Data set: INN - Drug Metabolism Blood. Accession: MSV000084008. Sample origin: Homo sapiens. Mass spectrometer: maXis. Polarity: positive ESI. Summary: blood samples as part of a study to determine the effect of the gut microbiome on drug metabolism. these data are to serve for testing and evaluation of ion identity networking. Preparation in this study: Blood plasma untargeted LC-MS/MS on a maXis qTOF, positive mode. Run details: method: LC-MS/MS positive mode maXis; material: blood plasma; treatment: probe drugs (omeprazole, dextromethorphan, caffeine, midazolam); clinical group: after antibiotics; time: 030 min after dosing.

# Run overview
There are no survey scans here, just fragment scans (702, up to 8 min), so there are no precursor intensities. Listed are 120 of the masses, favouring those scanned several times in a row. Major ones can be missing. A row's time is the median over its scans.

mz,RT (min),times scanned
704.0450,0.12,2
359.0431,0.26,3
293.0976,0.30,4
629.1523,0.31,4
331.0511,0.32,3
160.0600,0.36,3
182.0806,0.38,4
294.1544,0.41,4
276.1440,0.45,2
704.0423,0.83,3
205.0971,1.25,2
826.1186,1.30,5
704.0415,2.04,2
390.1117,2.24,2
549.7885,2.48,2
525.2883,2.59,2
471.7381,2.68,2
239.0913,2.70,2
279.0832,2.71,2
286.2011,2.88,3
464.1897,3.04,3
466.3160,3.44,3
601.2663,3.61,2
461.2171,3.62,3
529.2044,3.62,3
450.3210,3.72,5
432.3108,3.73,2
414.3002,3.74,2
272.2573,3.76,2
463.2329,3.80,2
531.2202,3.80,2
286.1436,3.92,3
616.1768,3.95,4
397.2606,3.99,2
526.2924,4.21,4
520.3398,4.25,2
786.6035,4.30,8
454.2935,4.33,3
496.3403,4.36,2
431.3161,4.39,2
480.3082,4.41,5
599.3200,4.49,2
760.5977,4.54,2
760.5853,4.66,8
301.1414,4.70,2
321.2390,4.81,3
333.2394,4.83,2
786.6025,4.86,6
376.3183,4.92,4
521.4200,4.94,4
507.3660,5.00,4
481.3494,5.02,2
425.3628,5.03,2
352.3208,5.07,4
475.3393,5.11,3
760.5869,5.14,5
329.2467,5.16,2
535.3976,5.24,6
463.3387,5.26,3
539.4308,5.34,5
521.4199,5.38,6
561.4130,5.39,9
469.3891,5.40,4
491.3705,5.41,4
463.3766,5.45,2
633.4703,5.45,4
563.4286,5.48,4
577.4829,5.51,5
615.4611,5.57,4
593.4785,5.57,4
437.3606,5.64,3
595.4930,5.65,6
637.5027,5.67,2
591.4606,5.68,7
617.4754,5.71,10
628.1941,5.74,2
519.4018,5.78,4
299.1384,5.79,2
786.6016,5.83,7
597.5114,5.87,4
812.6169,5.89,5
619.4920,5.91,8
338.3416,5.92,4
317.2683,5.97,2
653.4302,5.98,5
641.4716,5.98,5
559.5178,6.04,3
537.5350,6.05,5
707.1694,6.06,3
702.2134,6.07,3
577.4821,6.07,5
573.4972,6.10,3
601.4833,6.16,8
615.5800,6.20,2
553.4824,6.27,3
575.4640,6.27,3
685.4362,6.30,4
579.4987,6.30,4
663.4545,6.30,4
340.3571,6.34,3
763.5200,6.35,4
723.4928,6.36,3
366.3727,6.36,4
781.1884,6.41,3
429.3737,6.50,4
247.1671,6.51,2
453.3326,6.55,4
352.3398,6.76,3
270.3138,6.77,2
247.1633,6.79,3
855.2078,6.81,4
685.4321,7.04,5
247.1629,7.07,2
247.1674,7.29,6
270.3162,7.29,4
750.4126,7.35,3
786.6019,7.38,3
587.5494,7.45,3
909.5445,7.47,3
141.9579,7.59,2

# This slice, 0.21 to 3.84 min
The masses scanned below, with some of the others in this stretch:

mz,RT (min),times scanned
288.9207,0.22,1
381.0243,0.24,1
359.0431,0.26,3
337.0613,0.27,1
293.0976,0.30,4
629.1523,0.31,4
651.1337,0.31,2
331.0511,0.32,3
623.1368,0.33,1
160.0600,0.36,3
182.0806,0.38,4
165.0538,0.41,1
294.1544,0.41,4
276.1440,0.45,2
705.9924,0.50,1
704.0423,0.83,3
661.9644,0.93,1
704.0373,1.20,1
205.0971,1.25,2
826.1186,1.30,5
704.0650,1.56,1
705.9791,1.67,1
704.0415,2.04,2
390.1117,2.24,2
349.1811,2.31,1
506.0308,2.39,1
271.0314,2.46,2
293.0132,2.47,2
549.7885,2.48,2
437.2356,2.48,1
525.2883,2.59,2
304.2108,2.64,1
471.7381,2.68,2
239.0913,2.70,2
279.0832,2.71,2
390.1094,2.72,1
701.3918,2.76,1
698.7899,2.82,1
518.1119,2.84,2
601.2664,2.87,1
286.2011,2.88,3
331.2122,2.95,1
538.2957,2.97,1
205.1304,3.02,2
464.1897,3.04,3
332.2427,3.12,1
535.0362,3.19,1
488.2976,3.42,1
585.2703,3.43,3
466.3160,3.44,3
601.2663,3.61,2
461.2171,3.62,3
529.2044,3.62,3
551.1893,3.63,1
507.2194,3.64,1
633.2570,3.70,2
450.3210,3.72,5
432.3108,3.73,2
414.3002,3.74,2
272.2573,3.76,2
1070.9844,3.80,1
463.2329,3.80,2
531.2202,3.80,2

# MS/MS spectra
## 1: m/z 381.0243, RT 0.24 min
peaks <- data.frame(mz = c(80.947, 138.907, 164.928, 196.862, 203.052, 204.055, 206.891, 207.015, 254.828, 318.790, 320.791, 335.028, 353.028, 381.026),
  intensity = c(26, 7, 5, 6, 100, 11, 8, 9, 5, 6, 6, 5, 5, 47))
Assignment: Ion formula probably C14H14N4O3PS2+.

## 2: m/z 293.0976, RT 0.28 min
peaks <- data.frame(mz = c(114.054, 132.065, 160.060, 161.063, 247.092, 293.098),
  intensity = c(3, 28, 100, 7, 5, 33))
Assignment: C10H16N2O8, seen as [M+H]+; assigned to EDTA, O=C(O)CN(CCN(CC(=O)O)CC(=O)O)CC(=O)O.
Peaks:
- 132.065 C5H10NO3+ (loss of C5H7NO5)
- 160.060 C6H10NO4+ (piece *CCN(CC(=O)O)CC(=O)O)
- 247.092 C9H15N2O6+ (loss of CH2O2)
- 293.098 precursor
Possible structures for C10H16N2O8 [M+H]+ (probability):
- EDTA, O=C(O)CN(CCN(CC(=O)O)CC(=O)O)CC(=O)O, p=94%
- other, p=6%

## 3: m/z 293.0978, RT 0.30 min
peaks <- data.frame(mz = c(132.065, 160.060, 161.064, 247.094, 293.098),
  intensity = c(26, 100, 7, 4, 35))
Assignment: Neutral formula C10H16N2O8 ([M+H]+); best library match EDTA, SMILES O=C(O)CN(CCN(CC(=O)O)CC(=O)O)CC(=O)O.
Peaks:
- 132.065 C5H10NO3+ (loss of C5H7NO5)
- 160.060 C6H10NO4+ (piece *CCN(CC(=O)O)CC(=O)O)
- 247.094 C9H15N2O6+ (loss of CH2O2)
- 293.098 precursor

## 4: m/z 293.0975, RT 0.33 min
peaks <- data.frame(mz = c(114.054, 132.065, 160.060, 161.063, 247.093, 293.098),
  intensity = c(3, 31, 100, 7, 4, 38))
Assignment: Neutral formula C10H16N2O8 ([M+H]+); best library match EDTA, SMILES O=C(O)CN(CCN(CC(=O)O)CC(=O)O)CC(=O)O.
Peaks:
- 114.054 C5H8NO2+ (loss of C5H9NO6)
- 132.065 C5H10NO3+ (loss of C5H7NO5)
- 160.060 C6H10NO4+ (piece *CCN(CC(=O)O)CC(=O)O)
- 247.093 C9H15N2O6+ (loss of CH2O2)
- 293.098 precursor

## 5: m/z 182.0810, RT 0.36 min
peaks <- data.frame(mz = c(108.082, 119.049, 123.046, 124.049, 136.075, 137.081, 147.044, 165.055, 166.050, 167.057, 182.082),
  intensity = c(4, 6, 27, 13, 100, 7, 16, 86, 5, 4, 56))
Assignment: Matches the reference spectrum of Tyrosine. Formula C9H11NO3, ion [M+H]+, structure NC(Cc1ccc(O)cc1)C(=O)O.
Peaks:
- 119.049 C8H7O+ (loss of CH5NO2)
- 136.075 C8H10NO+ (loss of CH2O2)
- 147.044 C9H7O2+ (loss of H2O + NH3)
- 165.055 C9H9O3+ (loss of NH3)
- 182.082 precursor

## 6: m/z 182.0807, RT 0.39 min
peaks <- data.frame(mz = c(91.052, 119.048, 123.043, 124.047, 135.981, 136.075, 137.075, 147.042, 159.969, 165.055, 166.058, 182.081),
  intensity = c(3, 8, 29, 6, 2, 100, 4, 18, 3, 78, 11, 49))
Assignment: Tyrosine, C9H11NO3, [M+H]+, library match (level 2). SMILES C(c1ccc(O)cc1)C(N)C(=O)O.
Peaks:
- 119.048 C8H7O+ (loss of CH5NO2)
- 123.043 C7H7O2+ (loss of C2H5NO)
- 136.075 C8H10NO+ (loss of CH2O2)
- 165.055 C9H9O3+ (loss of NH3)
- 182.081 precursor

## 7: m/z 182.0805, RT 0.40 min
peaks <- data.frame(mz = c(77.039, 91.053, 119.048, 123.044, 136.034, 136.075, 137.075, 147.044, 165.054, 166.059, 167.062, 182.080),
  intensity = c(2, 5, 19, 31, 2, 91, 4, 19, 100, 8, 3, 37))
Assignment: Neutral formula C9H11NO3 ([M+H]+); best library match Tyrosine, SMILES NC(Cc1ccc(O)cc1)C(=O)O.
Peaks:
- 119.048 C8H7O+ (loss of CH5NO2)
- 123.044 C7H7O2+ (loss of C2H5NO)
- 136.075 C8H10NO+ (loss of CH2O2)
- 147.044 C9H7O2+ (loss of H2O + NH3)
- 165.054 C9H9O3+ (loss of NH3)
- 182.080 precursor

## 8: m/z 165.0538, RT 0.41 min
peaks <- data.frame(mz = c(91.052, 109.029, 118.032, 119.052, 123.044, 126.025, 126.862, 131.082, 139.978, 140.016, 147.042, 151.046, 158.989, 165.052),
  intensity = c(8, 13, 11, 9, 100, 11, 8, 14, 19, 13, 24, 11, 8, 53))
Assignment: Elutes with scan 5, and together they fit one molecule, C9H11NO3, as [M+H]+ there and [M+H-NH3]+ here. Without that clue: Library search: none. Candidate ion formulas, none certain: C9H9O3+, score 0.27. Mass differences fit H2O to 147.042, C2H2O to 123.044.

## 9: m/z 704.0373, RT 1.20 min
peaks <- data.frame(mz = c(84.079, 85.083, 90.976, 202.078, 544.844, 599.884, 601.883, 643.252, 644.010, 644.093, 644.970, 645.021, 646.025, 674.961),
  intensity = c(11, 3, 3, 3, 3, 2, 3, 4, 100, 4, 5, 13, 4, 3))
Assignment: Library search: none. No confident formula. Mass differences fit C2H4O2 to 644.010. Small ions: 84.079 C5H10N+.

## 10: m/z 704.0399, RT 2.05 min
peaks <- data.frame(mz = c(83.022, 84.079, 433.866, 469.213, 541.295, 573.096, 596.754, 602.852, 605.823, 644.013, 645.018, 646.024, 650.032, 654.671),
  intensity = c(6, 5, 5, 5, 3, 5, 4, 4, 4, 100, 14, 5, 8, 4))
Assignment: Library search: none. No confident formula. Mass differences fit C2H4O2 to 644.013. Small ions: 83.022 C3H3N2O+.

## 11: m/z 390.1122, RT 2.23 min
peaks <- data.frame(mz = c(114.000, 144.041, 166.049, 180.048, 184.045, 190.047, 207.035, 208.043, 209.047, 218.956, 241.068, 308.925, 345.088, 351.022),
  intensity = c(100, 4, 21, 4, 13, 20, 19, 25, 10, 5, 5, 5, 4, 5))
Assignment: Likely cefprozil, CC=CC1=C(C(=O)O)N2C(=O)C(NC(=O)C(N)c3ccc(O)cc3)C2SC1 or a close isomer (C18H19N3O5S, [M+H]+).
Peaks:
- 114.000 C4H4NOS+
- 144.041 C4H6N3O3+
- 166.049 C8H8NO3+
- 180.048 C9H10NOS+
- 184.045 C8H10NO2S+
- 190.047 C5H8N3O5+
- 208.043 C10H10NO2S+ (loss of C8H10N2O3)
- 241.068 C15H13OS+ (loss of C3H7N3O4)
- 345.088 C17H17N2O4S+ (loss of CH3NO)

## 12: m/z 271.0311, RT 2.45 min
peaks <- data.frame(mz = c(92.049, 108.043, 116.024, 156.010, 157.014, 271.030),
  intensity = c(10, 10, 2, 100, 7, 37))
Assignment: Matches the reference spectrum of sulfamethizole. Formula C9H10N4O2S2, ion [M+H]+, structure Cc1nnc(NS(=O)(=O)c2ccc(N)cc2)s1.
Peaks:
- 92.049 C6H6N+ (piece *c1ccc(N)cc1)
- 108.043 C6H6NO+ (loss of C3H5N3OS2)
- 271.030 precursor

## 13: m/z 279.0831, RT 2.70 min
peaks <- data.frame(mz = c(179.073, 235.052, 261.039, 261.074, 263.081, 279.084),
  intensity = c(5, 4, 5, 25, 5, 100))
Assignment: Ion formula probably C12H16NaO6+. A better scan would help confirm this.
Peaks:
- 261.074 C12H14NaO5+ (loss of H2O)
- 279.084 precursor

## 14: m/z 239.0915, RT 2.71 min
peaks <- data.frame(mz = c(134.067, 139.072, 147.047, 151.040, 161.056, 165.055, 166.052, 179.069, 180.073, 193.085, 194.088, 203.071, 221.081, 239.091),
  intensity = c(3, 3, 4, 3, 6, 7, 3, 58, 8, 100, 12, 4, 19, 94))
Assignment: Likely formula C12H14O5 ([M+H]+, ion C12H15O5+).
Peaks:
- 165.055 C9H9O3+ (loss of C3H6O2)
- 179.069 C10H11O3+ (loss of C2H4O2)
- 193.085 C11H13O3+ (loss of CH2O2)
- 221.081 C12H13O4+ (loss of H2O)
- 239.091 precursor
Possible structures for C12H14O5 [M+H]+ (probability):
- 3-carboxy-4-methyl-5-propylene-2-furanpropanoic acid, CC=Cc1oc(CCC(=O)O)c(C(=O)O)c1C, p=35%
- 3,4-dimethyl-5-carboxyethyl-2-furanacrylic acid, Cc1c(C=CC(=O)O)oc(CCC(=O)O)c1C, p=14%
- CC1=CC(=O)C(CC(=O)O)(CC(=O)O)C(C)=C1, p=4%
- CC1=CC=C(C)C(CC(=O)O)(CC(=O)O)C1=O, p=3%
- other, p=44%

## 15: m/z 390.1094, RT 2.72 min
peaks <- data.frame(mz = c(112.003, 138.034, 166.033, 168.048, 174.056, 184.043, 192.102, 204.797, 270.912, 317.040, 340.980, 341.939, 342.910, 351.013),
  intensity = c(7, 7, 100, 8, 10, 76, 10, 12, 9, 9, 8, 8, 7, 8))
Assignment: Likely cefprozil, CC=CC1=C(C(=O)O)N2C(=O)C(NC(=O)C(N)c3ccc(O)cc3)C2SC1 or a close isomer (C18H19N3O5S, [M+H]+).
Peaks:
- 112.003 C4H2NO3+
- 166.033 C8H8NOS+
- 168.048 C8H10NOS+
- 174.056 C10H8NO2+
- 184.043 C8H10NO2S+
- 192.102 C11H14NO2+ (loss of C7H6N2O3S)

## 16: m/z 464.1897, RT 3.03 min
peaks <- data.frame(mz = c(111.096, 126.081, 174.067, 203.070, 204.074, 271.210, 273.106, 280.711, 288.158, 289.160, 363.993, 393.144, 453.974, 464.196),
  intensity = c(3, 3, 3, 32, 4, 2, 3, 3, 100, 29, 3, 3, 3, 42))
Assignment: Likely formula C23H29NO9 ([M+H]+, ion C23H30NO9+). Class: Organooxygen compounds.
Peaks:
- 203.070 C12H11O3+
- 288.158 C17H22NO3+ (loss of C6H8O6)
- 464.196 precursor
Possible structures for C23H29NO9 [M+H]+ (probability):
- COc1cc(C=CC=CC(=O)N2CCCCC2)ccc1OC1OC(C(=O)O)C(O)C(O)C1O (in silico), p=20%
- other, p=80%

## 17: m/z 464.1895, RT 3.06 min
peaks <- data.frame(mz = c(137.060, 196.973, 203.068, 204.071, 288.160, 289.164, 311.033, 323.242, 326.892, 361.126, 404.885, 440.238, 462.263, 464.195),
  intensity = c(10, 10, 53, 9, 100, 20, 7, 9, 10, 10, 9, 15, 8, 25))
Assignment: Likely formula C23H29NO9 ([M+H]+, ion C23H30NO9+).
Peaks:
- 137.060 C8H9O2+
- 203.068 C12H11O3+
- 288.160 C17H22NO3+ (loss of C6H8O6)
- 361.126 C19H21O7+ (loss of C4H9NO2)
- 464.195 precursor
Possible structures for C23H29NO9 [M+H]+ (probability):
- COc1cc(C=CC=CC(=O)N2CCCCC2)ccc1OC1OC(C(=O)O)C(O)C(O)C1O (in silico), p=20%
- other, p=80%

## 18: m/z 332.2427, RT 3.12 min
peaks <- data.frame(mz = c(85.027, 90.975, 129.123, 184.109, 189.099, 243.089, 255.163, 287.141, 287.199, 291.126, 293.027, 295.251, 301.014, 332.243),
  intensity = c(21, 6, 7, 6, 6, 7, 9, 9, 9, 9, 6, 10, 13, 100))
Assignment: Ion formula probably C17H34NO5+. Another ion of the same compound would help confirm this.

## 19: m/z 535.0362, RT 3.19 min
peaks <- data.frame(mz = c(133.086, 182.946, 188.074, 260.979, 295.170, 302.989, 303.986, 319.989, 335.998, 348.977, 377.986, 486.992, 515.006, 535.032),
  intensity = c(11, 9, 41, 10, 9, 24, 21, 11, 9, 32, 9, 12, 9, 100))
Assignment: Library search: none. Candidate ion formulas, none certain: C14H21N2O16P2+, score 0.22.

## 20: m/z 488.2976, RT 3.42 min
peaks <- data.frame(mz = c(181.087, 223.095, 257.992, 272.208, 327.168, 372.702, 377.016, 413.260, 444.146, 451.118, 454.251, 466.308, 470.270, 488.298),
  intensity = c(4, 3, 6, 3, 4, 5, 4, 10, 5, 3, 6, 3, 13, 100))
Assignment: Ion formula probably C26H43NNaO6+. A better scan would help confirm this.

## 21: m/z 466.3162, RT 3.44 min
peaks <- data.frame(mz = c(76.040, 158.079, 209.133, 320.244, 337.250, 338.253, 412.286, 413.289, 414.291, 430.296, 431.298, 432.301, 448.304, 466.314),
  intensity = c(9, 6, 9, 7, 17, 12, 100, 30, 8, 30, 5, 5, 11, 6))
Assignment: Tentative: glycocholic acid (C26H43NO6, [M+H]+), C1C(O)C2C(CC(O)C3(C)C(C(C)CCC(=O)NCC(=O)O)CCC23)C2(C)CCC(O)CC12, or a close isomer.
Peaks:
- 158.079 C7H12NO3+
- 209.133 C16H17+
- 320.244 C16H34NO5+ (loss of C10H10O)
- 337.250 C24H33O+
- 338.253 C16H36NO6+ (loss of C10H8)
- 412.286 C26H38NO3+ (loss of 3 H2O)
- 430.296 C26H40NO4+ (loss of 2 H2O)
- 448.304 C26H42NO5+ (loss of H2O)
- 466.314 precursor

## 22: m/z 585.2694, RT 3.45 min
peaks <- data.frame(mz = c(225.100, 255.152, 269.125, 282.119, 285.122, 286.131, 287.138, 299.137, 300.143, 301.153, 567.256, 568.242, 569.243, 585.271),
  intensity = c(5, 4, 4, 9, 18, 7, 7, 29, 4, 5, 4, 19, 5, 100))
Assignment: Ion formula probably C33H37N4O6+.
Peaks:
- 255.152 C9H23N2O6+
- 269.125 C11H17N4O4+
- 567.256 C33H35N4O5+ (loss of H2O)
- 568.242 C33H34N3O6+ (loss of NH3)
- 585.271 precursor
Possible structures for C33H36N4O6 [M+H]+ (probability):
- C=Cc1c(Cc2[nH]c(C=c3[nH]c(O)c(CCC(=O)O)c3=C)c(C)c2C=C)[nH]c(C=c2[nH]c(O)c(CCC(=O)O)c2=C)c1C, p=6%
- C=Cc1c(O)[nH]c(=Cc2[nH]c(Cc3[nH]c(C=c4[nH]c(O)c(C=C)c4=C)c(C)c3CCC(=O)O)c(CCC(=O)O)c2C)c1=C, p=6%
- C=C=c1c(C)c(O)[nH]c1=Cc1[nH]c(Cc2[nH]c(C=c3[nH]c(O)c(C)c3=C=C)c(C)c2CCC(=O)O)c(CCC(=O)O)c1C, p=4%
- other, p=84%

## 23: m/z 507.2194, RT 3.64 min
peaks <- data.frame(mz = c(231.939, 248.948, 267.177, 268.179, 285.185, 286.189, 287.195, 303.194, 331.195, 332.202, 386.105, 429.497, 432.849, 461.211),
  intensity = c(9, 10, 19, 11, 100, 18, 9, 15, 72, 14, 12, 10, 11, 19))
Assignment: Ion formula probably C26H35O10+. A better scan would help confirm this.
Peaks:
- 267.177 C19H23O+
- 285.185 C19H25O2+
- 303.194 C19H27O3+

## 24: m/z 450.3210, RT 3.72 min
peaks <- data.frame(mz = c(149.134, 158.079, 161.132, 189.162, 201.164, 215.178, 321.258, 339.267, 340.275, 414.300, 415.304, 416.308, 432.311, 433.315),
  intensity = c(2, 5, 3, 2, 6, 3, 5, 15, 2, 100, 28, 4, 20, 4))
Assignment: [M+H]+ of Glycoursodeoxycholic acid (C26H43NO5); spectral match. CC(CCC(=O)NCC(=O)O)C1CCC2C3C(O)CC4CC(O)CCC4(C)C3CCC12C Alternative with the same formula: Glycohyodeoxycholic acid (CC(CCC(=O)NCC(=O)O)C1CCC2C3CC(O)C4CC(O)CCC4(C)C3CCC12C).
Peaks:
- 201.164 C15H21+
- 215.178 C16H23+
- 321.258 C24H33+
- 339.267 C24H35O+
- 414.300 C26H40NO3+ (loss of 2 H2O)
- 432.311 C26H42NO4+ (loss of H2O)

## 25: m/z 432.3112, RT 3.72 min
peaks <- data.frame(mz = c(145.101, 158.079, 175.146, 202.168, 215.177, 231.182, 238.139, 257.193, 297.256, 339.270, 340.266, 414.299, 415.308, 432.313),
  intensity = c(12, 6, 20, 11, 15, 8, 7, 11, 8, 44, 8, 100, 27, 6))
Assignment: Elutes with scan 24, and together they fit one molecule, C26H43NO5, as [M+H]+ there and [M+H-H2O]+ here. The ion is then C26H42NO4+.
Peaks:
- 145.101 C11H13+
- 175.146 C13H19+
- 257.193 C18H25O+ (loss of C8H17NO3)
- 297.256 C22H33+ (loss of C4H9NO4)
- 339.270 C24H35O+ (loss of C2H7NO3)
- 340.266 C23H34NO+ (loss of C3H8O3)
- 414.299 C26H40NO3+ (loss of H2O)
- 432.313 precursor

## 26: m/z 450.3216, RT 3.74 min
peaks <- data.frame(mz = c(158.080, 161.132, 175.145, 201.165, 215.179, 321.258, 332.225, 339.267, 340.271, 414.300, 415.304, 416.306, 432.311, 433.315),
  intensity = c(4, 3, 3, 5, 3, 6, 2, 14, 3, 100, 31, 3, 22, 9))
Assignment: Neutral formula C26H43NO5 ([M+H]+); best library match Glycoursodeoxycholic acid, SMILES CC(CCC(=O)NCC(=O)O)C1CCC2C3C(O)CC4CC(O)CCC4(C)C3CCC12C. Could also be Glycohyodeoxycholic acid (CC(CCC(=O)NCC(=O)O)C1CCC2C3CC(O)C4CC(O)CCC4(C)C3CCC12C).
Peaks:
- 158.080 C7H12NO3+
- 161.132 C12H17+
- 201.165 C15H21+
- 215.179 C16H23+
- 321.258 C24H33+
- 339.267 C24H35O+
- 414.300 C26H40NO3+ (loss of 2 H2O)
- 432.311 C26H42NO4+ (loss of H2O)

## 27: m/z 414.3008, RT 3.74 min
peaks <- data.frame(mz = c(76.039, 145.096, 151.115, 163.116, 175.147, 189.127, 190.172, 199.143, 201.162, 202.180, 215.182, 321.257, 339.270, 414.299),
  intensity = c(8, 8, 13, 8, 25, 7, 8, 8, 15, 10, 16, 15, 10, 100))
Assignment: Composition C26H40NO3+; not identified further. Possibly formed in the source.
Peaks:
- 76.039 C2H6NO2+
- 175.147 C13H19+
- 189.127 C13H17O+
- 201.162 C15H21+
- 202.180 C11H24NO2+
- 215.182 C16H23+ (loss of C10H17NO3)
- 321.257 C24H33+ (loss of C2H7NO3)
- 339.270 C24H35O+ (loss of C2H5NO2)
- 414.299 precursor

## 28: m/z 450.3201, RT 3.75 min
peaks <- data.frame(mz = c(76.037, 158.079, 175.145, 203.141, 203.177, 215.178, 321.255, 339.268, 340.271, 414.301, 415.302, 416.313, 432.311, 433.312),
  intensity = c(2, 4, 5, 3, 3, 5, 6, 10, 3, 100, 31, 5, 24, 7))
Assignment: C26H43NO5, seen as [M+H]+. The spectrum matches Glycoursodeoxycholic acid, N(CC(=O)O)C(=O)CCC(C)C1CCC2C3C(O)CC4CC(O)CCC4(C)C3CCC12C (MSI level 2). The spectrum does not separate it from Glycohyodeoxycholic acid (CC(CCC(=O)NCC(=O)O)C1CCC2C3CC(O)C4CC(O)CCC4(C)C3CCC12C).
Peaks:
- 215.178 C16H23+
- 321.255 C24H33+
- 339.268 C24H35O+
- 414.301 C26H40NO3+ (loss of 2 H2O)
- 432.311 C26H42NO4+ (loss of H2O)

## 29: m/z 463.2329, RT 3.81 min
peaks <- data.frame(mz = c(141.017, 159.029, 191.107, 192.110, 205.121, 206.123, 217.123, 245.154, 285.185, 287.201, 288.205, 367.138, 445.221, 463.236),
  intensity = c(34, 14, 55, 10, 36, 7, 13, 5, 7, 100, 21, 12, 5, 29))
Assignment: Composition C25H35O8+; not identified further.
Peaks:
- 141.017 C6H5O4+
- 159.029 C6H7O5+
- 191.107 C12H15O2+
- 205.121 C13H17O2+
- 217.123 C14H17O2+
- 245.154 C16H21O2+
- 285.185 C19H25O2+ (loss of C6H10O6)
- 287.201 C19H27O2+ (loss of C6H8O6)
- 367.138 C18H23O8+ (loss of C7H12)
- 445.221 C25H33O7+ (loss of H2O)
- 463.236 precursor

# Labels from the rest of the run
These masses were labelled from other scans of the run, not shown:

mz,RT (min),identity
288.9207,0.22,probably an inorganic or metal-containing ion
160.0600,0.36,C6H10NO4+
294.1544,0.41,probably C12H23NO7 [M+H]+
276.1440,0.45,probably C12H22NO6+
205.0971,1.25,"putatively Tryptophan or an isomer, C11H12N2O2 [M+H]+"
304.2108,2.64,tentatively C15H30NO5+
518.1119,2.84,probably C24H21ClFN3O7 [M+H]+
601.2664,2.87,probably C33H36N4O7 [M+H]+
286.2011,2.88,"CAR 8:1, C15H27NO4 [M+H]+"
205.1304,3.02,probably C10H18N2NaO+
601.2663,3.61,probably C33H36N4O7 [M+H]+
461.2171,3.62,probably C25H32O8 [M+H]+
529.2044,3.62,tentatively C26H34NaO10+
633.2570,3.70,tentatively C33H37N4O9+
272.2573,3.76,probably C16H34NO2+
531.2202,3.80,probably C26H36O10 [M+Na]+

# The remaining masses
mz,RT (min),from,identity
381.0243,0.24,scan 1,tentatively C14H14N4O3PS2+
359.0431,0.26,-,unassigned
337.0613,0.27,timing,"probably [M+2Na-H]+ of the molecule that gives 293.0976 (EDTA), usually a lab contaminant"
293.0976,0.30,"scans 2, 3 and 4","EDTA, C10H16N2O8 [M+H]+, usually a lab contaminant"
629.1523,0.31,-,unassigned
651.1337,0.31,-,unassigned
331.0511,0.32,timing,"probably [M+K]+ of the molecule that gives 293.0976 (EDTA), usually a lab contaminant"
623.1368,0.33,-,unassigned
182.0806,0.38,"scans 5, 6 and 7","putatively Tyrosine, C9H11NO3 [M+H]+"
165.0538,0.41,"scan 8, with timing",probably [M+H-NH3]+ of the molecule that gives 182.0806 (putatively Tyrosine)
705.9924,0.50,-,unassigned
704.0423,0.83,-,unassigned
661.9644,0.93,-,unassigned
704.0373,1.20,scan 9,unassigned
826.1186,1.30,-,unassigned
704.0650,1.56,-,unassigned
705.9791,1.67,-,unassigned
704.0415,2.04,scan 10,unassigned
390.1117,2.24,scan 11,"likely cefprozil or an isomer, C18H19N3O5S [M+H]+"
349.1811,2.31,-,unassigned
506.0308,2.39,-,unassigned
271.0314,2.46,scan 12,"putatively sulfamethizole, C9H10N4O2S2 [M+H]+, often an added standard"
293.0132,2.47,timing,"probably [M+Na]+ of the molecule that gives 271.0314 (putatively sulfamethizole), often an added standard"
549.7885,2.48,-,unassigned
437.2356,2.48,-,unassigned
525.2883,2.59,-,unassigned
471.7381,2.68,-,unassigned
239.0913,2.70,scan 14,probably C12H14O5 [M+H]+
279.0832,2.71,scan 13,tentatively C12H16NaO6+
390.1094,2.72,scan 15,"likely cefprozil or an isomer, C18H19N3O5S [M+H]+"
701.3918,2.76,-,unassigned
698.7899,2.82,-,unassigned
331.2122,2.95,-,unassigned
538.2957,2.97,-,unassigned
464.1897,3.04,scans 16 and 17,probably C23H29NO9 [M+H]+
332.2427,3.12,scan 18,tentatively C17H34NO5+
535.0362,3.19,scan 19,unassigned
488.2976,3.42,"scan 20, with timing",probably [M+Na]+ of the molecule that gives 466.3160 (tentatively glycocholic acid or an isomer)
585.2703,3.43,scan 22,tentatively C33H37N4O6+
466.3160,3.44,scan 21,"tentatively glycocholic acid or an isomer, C26H43NO6 [M+H]+"
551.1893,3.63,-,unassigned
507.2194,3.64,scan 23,tentatively C26H35O10+
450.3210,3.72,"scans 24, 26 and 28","putatively Glycoursodeoxycholic acid or an isomer, C26H43NO5 [M+H]+"
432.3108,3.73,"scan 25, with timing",probably [M+H-H2O]+ of the molecule that gives 450.3210 (putatively Glycoursodeoxycholic acid or an isomer)
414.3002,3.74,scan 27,C26H40NO3+
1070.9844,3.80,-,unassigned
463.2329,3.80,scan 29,C25H35O8+

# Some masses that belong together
- At 0.30 min, 3 masses probably come from one molecule, EDTA (C10H16N2O8), usually a lab contaminant: 293.0976 [M+H]+, 331.0511 [M+K]+ and 337.0613 [M+2Na-H]+.
- At 0.38 min, 2 masses probably come from one molecule, putatively Tyrosine (C9H11NO3): 182.0806 [M+H]+ and 165.0538 [M+H-NH3]+.
- At 2.46 min, 2 masses probably come from one molecule, putatively sulfamethizole (C9H10N4O2S2), often an added standard: 271.0314 [M+H]+ and 293.0132 [M+Na]+.
- At 3.44 min, 2 masses probably come from one molecule, tentatively glycocholic acid or an isomer (C26H43NO6): 466.3160 [M+H]+ and 488.2976 [M+Na]+.
- At 3.72 min, 2 masses probably come from one molecule, putatively Glycoursodeoxycholic acid or an isomer (C26H43NO5): 450.3210 [M+H]+ and 432.3108 [M+H-H2O]+.